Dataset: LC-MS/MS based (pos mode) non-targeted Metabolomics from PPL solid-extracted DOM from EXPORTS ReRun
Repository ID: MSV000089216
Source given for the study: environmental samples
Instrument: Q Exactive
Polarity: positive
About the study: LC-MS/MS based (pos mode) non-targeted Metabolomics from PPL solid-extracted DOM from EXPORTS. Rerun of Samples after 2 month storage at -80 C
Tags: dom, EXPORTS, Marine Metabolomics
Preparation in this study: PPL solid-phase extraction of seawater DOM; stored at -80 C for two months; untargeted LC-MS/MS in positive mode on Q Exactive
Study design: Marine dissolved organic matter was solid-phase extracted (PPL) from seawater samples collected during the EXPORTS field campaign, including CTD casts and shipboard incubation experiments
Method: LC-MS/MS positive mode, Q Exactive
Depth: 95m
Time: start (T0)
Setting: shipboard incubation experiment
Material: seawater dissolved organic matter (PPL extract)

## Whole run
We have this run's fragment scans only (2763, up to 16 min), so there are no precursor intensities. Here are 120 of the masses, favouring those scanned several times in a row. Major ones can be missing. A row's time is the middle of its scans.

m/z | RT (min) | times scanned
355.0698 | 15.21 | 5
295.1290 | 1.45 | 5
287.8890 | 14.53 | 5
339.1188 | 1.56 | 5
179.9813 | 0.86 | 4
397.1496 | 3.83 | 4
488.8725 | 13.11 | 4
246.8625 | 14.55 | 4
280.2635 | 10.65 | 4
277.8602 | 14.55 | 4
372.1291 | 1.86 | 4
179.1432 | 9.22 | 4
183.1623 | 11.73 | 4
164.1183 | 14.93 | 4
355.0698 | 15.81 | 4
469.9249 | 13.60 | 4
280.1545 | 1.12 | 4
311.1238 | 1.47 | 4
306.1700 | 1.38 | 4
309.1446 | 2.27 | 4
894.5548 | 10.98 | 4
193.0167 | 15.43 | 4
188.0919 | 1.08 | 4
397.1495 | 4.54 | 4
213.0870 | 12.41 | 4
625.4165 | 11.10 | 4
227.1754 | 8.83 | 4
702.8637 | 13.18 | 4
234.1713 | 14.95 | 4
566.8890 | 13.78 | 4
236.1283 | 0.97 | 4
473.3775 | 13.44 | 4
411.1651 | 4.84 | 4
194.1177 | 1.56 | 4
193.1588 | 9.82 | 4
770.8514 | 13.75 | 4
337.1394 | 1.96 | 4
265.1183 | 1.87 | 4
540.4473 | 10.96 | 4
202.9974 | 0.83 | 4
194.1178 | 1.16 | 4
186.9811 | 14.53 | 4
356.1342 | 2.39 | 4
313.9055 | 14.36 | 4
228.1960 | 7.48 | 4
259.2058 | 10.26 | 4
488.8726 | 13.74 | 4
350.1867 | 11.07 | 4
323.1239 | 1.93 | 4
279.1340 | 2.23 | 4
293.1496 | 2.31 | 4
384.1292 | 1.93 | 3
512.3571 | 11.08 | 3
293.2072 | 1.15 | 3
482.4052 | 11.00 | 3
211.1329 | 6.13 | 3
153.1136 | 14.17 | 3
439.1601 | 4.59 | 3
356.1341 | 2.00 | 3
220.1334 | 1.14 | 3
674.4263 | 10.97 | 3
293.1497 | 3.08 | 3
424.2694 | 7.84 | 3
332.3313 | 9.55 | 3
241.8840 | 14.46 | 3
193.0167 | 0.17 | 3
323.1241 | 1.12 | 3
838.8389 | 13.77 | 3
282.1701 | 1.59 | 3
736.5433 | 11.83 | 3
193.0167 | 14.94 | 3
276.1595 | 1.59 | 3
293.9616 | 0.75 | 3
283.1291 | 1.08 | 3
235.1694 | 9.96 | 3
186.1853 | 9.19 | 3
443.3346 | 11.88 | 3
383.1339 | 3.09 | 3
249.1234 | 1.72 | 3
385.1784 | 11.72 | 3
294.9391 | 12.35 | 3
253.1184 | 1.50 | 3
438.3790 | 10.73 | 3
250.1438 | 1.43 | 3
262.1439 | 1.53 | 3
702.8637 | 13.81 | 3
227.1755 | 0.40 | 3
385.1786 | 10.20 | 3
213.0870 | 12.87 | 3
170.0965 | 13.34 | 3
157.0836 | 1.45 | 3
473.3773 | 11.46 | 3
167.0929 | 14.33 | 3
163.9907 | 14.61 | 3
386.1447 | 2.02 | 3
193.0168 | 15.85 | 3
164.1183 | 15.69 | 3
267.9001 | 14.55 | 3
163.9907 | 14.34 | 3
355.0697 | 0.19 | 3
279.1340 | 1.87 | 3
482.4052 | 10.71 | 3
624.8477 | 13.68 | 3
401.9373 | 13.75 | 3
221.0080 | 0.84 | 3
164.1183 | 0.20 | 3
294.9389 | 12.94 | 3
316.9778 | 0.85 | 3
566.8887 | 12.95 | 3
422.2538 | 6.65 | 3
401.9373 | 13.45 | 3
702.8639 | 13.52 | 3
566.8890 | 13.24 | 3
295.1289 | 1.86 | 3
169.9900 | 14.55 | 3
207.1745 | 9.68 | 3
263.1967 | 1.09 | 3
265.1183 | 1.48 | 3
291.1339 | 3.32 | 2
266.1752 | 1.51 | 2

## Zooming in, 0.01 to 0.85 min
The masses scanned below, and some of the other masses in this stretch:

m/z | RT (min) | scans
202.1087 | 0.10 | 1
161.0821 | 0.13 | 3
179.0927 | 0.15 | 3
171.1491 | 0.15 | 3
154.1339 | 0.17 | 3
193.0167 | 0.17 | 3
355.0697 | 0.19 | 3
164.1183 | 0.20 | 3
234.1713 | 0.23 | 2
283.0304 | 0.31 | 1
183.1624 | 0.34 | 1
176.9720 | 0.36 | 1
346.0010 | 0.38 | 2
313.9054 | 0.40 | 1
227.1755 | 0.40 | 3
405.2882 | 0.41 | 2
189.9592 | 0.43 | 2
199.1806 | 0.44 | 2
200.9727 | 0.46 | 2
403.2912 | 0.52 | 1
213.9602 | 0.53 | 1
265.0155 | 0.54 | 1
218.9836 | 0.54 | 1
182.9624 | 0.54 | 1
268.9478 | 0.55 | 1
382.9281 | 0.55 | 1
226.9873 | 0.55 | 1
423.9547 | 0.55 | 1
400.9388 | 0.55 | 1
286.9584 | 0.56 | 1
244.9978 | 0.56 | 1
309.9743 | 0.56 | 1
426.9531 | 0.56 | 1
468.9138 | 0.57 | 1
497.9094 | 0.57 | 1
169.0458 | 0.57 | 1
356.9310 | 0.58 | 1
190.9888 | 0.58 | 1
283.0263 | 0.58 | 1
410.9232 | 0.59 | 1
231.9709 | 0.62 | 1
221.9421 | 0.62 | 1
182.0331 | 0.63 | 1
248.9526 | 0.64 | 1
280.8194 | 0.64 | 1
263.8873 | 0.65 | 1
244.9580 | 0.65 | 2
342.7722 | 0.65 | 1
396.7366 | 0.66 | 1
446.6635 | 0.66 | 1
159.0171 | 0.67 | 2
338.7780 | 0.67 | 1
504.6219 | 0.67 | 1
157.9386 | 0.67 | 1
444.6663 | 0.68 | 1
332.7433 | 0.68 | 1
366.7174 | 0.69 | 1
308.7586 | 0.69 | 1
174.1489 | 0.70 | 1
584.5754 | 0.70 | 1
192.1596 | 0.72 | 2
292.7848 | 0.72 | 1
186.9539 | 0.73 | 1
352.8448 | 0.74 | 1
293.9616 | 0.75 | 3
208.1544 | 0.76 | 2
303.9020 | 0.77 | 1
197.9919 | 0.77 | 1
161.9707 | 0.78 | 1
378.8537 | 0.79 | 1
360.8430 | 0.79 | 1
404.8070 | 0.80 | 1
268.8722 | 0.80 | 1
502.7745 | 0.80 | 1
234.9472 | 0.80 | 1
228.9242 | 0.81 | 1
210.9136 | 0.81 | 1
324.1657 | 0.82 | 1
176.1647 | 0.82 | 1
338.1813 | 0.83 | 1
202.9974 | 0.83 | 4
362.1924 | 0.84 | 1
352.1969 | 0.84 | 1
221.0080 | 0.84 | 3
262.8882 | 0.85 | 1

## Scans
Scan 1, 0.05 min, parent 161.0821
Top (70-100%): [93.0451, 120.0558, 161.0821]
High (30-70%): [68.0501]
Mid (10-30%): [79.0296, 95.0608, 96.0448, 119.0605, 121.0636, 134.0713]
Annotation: The ion is C8H9N4+. Estimated probability 1.00.
Assigned peaks: 161.0821 precursor; 134.0713 C7H8N3+ (HCN lost); 121.0636 C6H7N3+•; 120.0558 C6H6N3+ (C2H3N lost); 119.0605 C7H7N2+ (CH2N2 lost); 95.0608 C5H7N2+ (C3H2N2 lost); 93.0451 C5H5N2+ (C3H4N2 lost); 79.0296 C4H3N2+ (C4H6N2 lost); 68.0501 C4H6N+ (C4H3N3 lost)

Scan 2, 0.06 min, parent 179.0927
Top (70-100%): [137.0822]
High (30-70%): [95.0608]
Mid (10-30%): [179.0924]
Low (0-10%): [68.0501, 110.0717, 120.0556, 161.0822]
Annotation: The ion is C8H11N4O+. Estimated probability 1.00.
Assigned peaks: 179.0924 precursor; 161.0822 C8H9N4+ (H2O lost); 137.0822 C6H9N4+ (C2H2O lost); 120.0556 C6H6N3+ (C2H5NO lost); 110.0717 C5H8N3+ (C3H3NO lost); 95.0608 C5H7N2+ (C3H4N2O lost); 68.0501 C4H6N+

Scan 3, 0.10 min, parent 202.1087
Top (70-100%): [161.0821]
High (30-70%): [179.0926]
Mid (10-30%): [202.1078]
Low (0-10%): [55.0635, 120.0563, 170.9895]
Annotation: The ion is C10H12N5+. Estimated probability 1.00.
Assigned peaks: 202.1078 precursor; 161.0821 C8H9N4+ (C2H3N lost); 120.0563 C6H6N3+ (C4H6N2 lost)

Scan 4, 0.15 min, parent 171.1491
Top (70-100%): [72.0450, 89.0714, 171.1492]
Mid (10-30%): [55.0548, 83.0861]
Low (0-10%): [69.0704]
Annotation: Ion C9H19N2O+, likely [M+H]+ of C9H18N2O; structure open. Estimated probability 0.90.
Structure candidates for C9H18N2O [M+H]+, most likely first: 3-Cyclohexyl-1,1-dimethylurea, CN(C)C(=O)NC1CCCCC1 14%; none of these 86%
Assigned peaks: 171.1492 precursor; 89.0714 C3H9N2O+ (C6H10 lost); 83.0861 C6H11+ (C3H8N2O lost); 72.0450 C3H6NO+ (C6H13N lost); 69.0704 C5H9+; 55.0548 C4H7+

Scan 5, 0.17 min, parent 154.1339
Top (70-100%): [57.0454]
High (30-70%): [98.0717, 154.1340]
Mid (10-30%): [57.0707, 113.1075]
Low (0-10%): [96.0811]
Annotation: Ion C8H16N3+, likely [M+H]+ of C8H15N3; structure open. Estimated probability 0.90.
Assigned peaks: 154.1340 precursor; 113.1075 C6H13N2+ (C2H3N lost); 98.0717 C4H8N3+ (C4H8 lost); 96.0811 C6H10N+ (C2H6N2 lost); 57.0707 C4H9+ (C4H7N3 lost); 57.0454 C2H5N2+ (C6H11N lost)

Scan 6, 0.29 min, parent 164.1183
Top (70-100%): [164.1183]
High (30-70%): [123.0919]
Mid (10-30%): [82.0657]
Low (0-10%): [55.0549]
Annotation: The ion is C9H14N3+. Estimated probability 1.00.
Assigned peaks: 164.1183 precursor; 123.0919 C7H11N2+ (C2H3N lost); 82.0657 C5H8N+ (C4H6N2 lost); 55.0549 C4H7+

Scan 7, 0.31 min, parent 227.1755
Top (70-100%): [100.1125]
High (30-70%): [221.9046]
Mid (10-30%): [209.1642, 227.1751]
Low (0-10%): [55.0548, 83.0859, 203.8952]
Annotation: The ion is C12H23N2O2+. Estimated probability 0.99.
Structure candidates for C12H22N2O2 [M+H]+, most likely first: 1,8-diazacyclotetradecane-2,7-dione, O=C1CCCCC(=O)NCCCCCCN1 40%; none of these 60%
Assigned peaks: 227.1751 precursor; 100.1125 C6H14N+; 83.0859 C6H11+; 55.0548 C4H7+

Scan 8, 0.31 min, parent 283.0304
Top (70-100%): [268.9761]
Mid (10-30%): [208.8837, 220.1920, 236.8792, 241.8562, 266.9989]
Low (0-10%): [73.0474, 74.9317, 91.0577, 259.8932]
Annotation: Reads as inorganic or metal-containing ion. Estimated probability 0.80.

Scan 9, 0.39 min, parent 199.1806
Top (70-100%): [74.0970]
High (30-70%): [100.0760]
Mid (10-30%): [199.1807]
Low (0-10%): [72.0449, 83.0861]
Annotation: Ion C11H23N2O+, likely [M+H]+ of C11H22N2O; structure open. Estimated probability 0.96. Class: Organic carbonic acids and derivatives.
Structure candidates for C11H22N2O [M+H]+, most likely first: 3-cyclohexyl-1,1-diethylurea, CCN(CC)C(=O)NC1CCCCC1 20%; none of these 80%
Assigned peaks: 199.1807 precursor; 100.0760 C5H10NO+ (C6H13N lost); 83.0861 C6H11+; 74.0970 C4H12N+; 72.0449 C3H6NO+

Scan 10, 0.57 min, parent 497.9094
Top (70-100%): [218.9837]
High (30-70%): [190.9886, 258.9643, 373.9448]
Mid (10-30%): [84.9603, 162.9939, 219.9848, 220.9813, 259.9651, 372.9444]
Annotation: Reads as inorganic or metal-containing ion. Estimated probability 0.65.

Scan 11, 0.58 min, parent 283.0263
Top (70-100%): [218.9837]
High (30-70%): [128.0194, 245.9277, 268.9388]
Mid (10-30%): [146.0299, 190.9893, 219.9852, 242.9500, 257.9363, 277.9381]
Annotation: Reads as inorganic or metal-containing ion. Estimated probability 0.65.

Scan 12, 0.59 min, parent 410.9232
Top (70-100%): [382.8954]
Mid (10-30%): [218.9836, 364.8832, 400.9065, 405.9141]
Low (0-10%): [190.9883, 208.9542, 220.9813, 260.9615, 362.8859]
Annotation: Reads as inorganic or metal-containing ion. Estimated probability 0.80.

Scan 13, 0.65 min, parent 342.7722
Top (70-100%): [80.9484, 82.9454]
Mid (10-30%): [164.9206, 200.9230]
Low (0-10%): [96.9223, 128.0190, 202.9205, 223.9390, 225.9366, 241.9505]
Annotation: Reads as inorganic or metal-containing ion. Estimated probability 0.80.

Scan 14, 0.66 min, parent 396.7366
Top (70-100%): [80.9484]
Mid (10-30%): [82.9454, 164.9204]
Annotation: Reads as inorganic or metal-containing ion. Estimated probability 0.80.

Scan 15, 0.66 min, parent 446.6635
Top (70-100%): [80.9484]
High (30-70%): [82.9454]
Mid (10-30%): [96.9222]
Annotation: Reads as inorganic or metal-containing ion. Estimated probability 0.80.

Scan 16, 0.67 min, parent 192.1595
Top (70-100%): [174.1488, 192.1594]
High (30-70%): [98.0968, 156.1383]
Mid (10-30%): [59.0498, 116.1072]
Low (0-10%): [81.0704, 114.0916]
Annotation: Triisopropanolamine, C9H21NO3, [M+H]+, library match (level 2). SMILES CC(O)CN(CC(C)O)CC(C)O.
Assigned peaks: 192.1594 precursor; 174.1488 C9H20NO2+ (H2O lost); 156.1383 C9H18NO+ (2 H2O lost); 116.1072 C6H14NO+ (C3H8O2 lost); 114.0916 C6H12NO+; 98.0968 C6H12N+; 81.0704 C6H9+; 59.0498 C3H7O+

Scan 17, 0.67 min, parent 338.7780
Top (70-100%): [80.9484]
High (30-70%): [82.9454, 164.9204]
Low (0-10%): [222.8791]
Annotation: Reads as inorganic or metal-containing ion. Estimated probability 0.80.

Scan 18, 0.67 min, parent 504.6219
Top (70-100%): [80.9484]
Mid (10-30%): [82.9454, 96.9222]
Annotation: Reads as inorganic or metal-containing ion. Estimated probability 0.80.

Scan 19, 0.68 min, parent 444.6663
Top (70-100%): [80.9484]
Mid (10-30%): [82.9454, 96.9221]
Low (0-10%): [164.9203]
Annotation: Reads as inorganic or metal-containing ion. Estimated probability 0.80.

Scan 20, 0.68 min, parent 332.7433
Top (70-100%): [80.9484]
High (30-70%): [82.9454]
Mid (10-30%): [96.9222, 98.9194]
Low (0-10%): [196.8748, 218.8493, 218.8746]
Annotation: Reads as inorganic or metal-containing ion. Estimated probability 0.80.

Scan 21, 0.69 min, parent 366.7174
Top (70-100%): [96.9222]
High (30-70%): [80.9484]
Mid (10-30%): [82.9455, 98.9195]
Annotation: Reads as inorganic or metal-containing ion. Estimated probability 0.80.

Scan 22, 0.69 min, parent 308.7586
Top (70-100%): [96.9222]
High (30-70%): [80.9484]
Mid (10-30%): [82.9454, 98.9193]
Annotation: Reads as inorganic or metal-containing ion. Estimated probability 0.80.

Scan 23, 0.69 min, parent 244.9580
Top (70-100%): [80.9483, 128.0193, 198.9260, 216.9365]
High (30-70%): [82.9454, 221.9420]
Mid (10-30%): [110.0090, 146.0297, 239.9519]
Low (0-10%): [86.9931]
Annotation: Reads as inorganic or metal-containing ion. Estimated probability 0.80.

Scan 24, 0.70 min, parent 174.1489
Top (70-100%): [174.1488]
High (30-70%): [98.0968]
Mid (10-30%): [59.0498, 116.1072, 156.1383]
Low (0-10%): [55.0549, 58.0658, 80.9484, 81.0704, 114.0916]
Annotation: Comes out with scan 16, and the two masses fit one molecule, C9H21NO3, as [M+H]+ there and [M+H-H2O]+ here. The ion is then C9H20NO2+.
Assigned peaks: 174.1488 precursor; 156.1383 C9H18NO+ (H2O lost); 116.1072 C6H14NO+ (C3H6O lost); 114.0916 C6H12NO+ (C3H8O lost); 98.0968 C6H12N+ (C3H8O2 lost); 81.0704 C6H9+; 59.0498 C3H7O+; 58.0658 C3H8N+; 55.0549 C4H7+

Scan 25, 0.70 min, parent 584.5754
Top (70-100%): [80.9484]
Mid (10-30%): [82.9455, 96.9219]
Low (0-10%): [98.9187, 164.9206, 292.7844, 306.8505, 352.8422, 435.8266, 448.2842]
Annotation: Reads as inorganic or metal-containing ion. Estimated probability 0.80.

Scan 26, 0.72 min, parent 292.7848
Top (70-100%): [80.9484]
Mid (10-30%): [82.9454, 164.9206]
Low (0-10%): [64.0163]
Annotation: Reads as inorganic or metal-containing ion. Estimated probability 0.80.

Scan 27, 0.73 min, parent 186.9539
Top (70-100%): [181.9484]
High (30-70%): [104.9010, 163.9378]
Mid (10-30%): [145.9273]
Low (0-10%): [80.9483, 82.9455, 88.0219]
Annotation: Reads as inorganic or metal-containing ion. Estimated probability 0.80.

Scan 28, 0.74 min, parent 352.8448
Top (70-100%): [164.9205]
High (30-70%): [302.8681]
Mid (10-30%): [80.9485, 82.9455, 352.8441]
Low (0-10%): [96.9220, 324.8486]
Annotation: Reads as inorganic or metal-containing ion. Estimated probability 0.80.

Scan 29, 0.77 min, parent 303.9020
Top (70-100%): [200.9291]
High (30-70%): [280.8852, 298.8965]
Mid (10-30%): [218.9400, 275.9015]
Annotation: Reads as inorganic or metal-containing ion. Estimated probability 0.80.

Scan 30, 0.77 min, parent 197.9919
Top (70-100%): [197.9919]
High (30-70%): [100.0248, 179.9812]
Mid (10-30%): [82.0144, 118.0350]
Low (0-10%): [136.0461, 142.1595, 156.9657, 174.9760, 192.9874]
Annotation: Mass differences fit H2O to 179.9812, SO3 to 118.0350.

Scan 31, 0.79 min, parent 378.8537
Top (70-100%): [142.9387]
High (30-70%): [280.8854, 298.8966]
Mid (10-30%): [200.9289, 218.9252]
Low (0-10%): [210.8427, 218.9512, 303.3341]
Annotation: Reads as inorganic or metal-containing ion. Estimated probability 0.80.

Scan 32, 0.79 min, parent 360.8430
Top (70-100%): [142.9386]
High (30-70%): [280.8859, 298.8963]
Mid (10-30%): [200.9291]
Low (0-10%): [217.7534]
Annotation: Reads as inorganic or metal-containing ion. Estimated probability 0.80.

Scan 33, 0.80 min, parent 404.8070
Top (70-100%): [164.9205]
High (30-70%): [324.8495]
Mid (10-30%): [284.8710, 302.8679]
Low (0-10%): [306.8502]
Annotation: Reads as inorganic or metal-containing ion. Estimated probability 0.80.

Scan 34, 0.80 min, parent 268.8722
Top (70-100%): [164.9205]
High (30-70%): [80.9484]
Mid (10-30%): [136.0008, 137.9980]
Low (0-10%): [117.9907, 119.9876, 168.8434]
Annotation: Reads as inorganic or metal-containing ion. This scan alone may not settle the call. Estimated probability 0.78.

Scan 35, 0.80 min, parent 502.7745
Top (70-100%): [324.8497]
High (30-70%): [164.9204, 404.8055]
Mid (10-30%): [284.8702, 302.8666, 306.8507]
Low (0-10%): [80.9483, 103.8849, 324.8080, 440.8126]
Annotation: Reads as inorganic or metal-containing ion. Estimated probability 0.80.

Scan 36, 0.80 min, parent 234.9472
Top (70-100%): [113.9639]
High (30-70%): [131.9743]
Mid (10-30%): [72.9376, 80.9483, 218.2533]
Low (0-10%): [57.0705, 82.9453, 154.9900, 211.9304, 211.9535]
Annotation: Reads as inorganic or metal-containing ion. Estimated probability 0.80.

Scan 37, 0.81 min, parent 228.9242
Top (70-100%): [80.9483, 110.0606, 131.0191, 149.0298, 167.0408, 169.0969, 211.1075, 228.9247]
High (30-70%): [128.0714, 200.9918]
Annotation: Reads as inorganic or metal-containing ion. This scan alone may not settle the call. Estimated probability 0.78.

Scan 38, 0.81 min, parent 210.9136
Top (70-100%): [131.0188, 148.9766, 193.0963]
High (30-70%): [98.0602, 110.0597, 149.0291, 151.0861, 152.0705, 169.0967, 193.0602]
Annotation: No annotation.

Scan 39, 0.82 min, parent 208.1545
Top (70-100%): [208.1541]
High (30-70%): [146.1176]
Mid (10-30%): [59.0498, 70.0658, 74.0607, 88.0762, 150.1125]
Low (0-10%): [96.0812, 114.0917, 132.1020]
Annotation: The ion is C9H22NO4+. Estimated probability 1.00.
Structure candidates for C9H22NO4 [M]+, most likely first: tris(2-hydroxyethyl)-(2-hydroxypropyl)azanium, CC(O)C[N+](CCO)(CCO)CCO 19%; none of these 81%
Assigned peaks: 208.1541 precursor; 150.1125 C6H16NO3+ (C3H6O lost); 146.1176 C7H16NO2+ (C2H6O2 lost); 132.1020 C6H14NO2+ (C3H8O2 lost); 114.0917 C6H12NO+; 96.0812 C6H10N+; 88.0762 C4H10NO+; 74.0607 C3H8NO+; 70.0658 C4H8N+; 59.0498 C3H7O+

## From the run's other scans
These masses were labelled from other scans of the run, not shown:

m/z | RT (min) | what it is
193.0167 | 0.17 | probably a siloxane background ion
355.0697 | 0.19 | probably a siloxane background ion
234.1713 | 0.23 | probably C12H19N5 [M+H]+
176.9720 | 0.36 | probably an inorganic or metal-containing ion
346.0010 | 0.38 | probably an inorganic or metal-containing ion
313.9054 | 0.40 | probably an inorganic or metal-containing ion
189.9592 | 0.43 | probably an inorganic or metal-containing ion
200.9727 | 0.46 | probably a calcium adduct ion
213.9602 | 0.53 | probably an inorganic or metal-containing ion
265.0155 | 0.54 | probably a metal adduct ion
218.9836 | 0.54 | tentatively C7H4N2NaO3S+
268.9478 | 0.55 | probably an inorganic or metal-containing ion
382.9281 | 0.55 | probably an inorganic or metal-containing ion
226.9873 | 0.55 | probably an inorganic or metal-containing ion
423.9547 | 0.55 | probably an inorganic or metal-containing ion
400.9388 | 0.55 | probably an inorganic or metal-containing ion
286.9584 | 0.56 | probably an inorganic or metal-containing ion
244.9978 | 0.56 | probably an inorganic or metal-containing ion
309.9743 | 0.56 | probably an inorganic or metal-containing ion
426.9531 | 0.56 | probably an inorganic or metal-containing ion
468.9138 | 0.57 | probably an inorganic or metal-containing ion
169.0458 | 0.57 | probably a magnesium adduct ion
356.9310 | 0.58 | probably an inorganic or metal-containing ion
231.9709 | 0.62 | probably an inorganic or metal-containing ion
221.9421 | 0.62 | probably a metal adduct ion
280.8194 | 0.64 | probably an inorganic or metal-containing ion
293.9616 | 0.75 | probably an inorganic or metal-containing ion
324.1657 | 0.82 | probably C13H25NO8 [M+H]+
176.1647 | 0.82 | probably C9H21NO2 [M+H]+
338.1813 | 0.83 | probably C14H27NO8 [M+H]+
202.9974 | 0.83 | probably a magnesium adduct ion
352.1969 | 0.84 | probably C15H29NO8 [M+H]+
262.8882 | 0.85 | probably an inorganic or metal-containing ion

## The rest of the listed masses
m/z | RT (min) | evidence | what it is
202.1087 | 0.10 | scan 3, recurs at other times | C10H12N5+ (perhaps background, or a peak's tail)
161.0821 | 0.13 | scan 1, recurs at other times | C8H9N4+ (perhaps background, or a peak's tail)
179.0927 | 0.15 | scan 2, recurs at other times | C8H11N4O+ (perhaps background, or a peak's tail)
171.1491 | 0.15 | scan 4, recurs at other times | probably C9H18N2O [M+H]+ (perhaps background, or a peak's tail)
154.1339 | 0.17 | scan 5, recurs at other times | probably C8H15N3 [M+H]+ (perhaps background, or a peak's tail)
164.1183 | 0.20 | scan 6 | C9H14N3+
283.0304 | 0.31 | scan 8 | probably an inorganic or metal-containing ion
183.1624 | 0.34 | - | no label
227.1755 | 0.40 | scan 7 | C12H23N2O2+
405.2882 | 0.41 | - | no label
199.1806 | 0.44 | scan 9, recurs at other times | probably C11H22N2O [M+H]+ (perhaps background, or a peak's tail)
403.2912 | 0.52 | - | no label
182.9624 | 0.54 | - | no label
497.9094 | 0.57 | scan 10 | probably an inorganic or metal-containing ion
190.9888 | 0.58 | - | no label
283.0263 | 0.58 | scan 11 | probably an inorganic or metal-containing ion
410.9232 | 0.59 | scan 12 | probably an inorganic or metal-containing ion
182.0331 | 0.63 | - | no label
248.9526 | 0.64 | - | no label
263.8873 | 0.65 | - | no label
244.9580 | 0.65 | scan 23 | probably an inorganic or metal-containing ion
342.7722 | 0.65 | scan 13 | probably an inorganic or metal-containing ion
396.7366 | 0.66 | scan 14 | probably an inorganic or metal-containing ion
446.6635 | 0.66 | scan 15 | probably an inorganic or metal-containing ion
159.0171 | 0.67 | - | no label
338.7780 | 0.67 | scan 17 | probably an inorganic or metal-containing ion
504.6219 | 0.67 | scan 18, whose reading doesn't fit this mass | no label
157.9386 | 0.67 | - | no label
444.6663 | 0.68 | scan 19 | probably an inorganic or metal-containing ion
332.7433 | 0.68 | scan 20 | probably an inorganic or metal-containing ion
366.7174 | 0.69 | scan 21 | probably an inorganic or metal-containing ion
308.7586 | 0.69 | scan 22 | probably an inorganic or metal-containing ion
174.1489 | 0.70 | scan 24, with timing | probably [M+H-H2O]+ of the molecule that gives 192.1596 (putatively Triisopropanolamine), usually a lab contaminant
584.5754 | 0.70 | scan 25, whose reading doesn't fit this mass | no label
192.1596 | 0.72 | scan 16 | putatively Triisopropanolamine, C9H21NO3 [M+H]+, usually a lab contaminant
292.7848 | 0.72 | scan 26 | probably an inorganic or metal-containing ion
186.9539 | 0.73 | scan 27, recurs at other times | probably an inorganic or metal-containing ion (perhaps background, or a peak's tail)
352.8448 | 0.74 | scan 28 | probably an inorganic or metal-containing ion
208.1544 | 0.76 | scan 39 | C9H22NO4+
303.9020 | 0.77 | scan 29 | probably an inorganic or metal-containing ion
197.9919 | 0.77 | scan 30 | no label
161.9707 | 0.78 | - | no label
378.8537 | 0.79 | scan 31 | probably an inorganic or metal-containing ion
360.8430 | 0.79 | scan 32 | probably an inorganic or metal-containing ion
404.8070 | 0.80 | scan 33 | probably an inorganic or metal-containing ion
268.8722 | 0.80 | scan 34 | probably an inorganic or metal-containing ion
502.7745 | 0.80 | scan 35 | probably an inorganic or metal-containing ion
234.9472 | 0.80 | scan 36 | probably an inorganic or metal-containing ion
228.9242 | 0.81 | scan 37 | probably an inorganic or metal-containing ion
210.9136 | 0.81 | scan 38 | no label
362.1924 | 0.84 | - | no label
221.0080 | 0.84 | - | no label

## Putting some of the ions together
- At 0.72 min, 2 masses probably come from one molecule, putatively Triisopropanolamine (C9H21NO3), usually a lab contaminant: 192.1596 [M+H]+ and 174.1489 [M+H-H2O]+.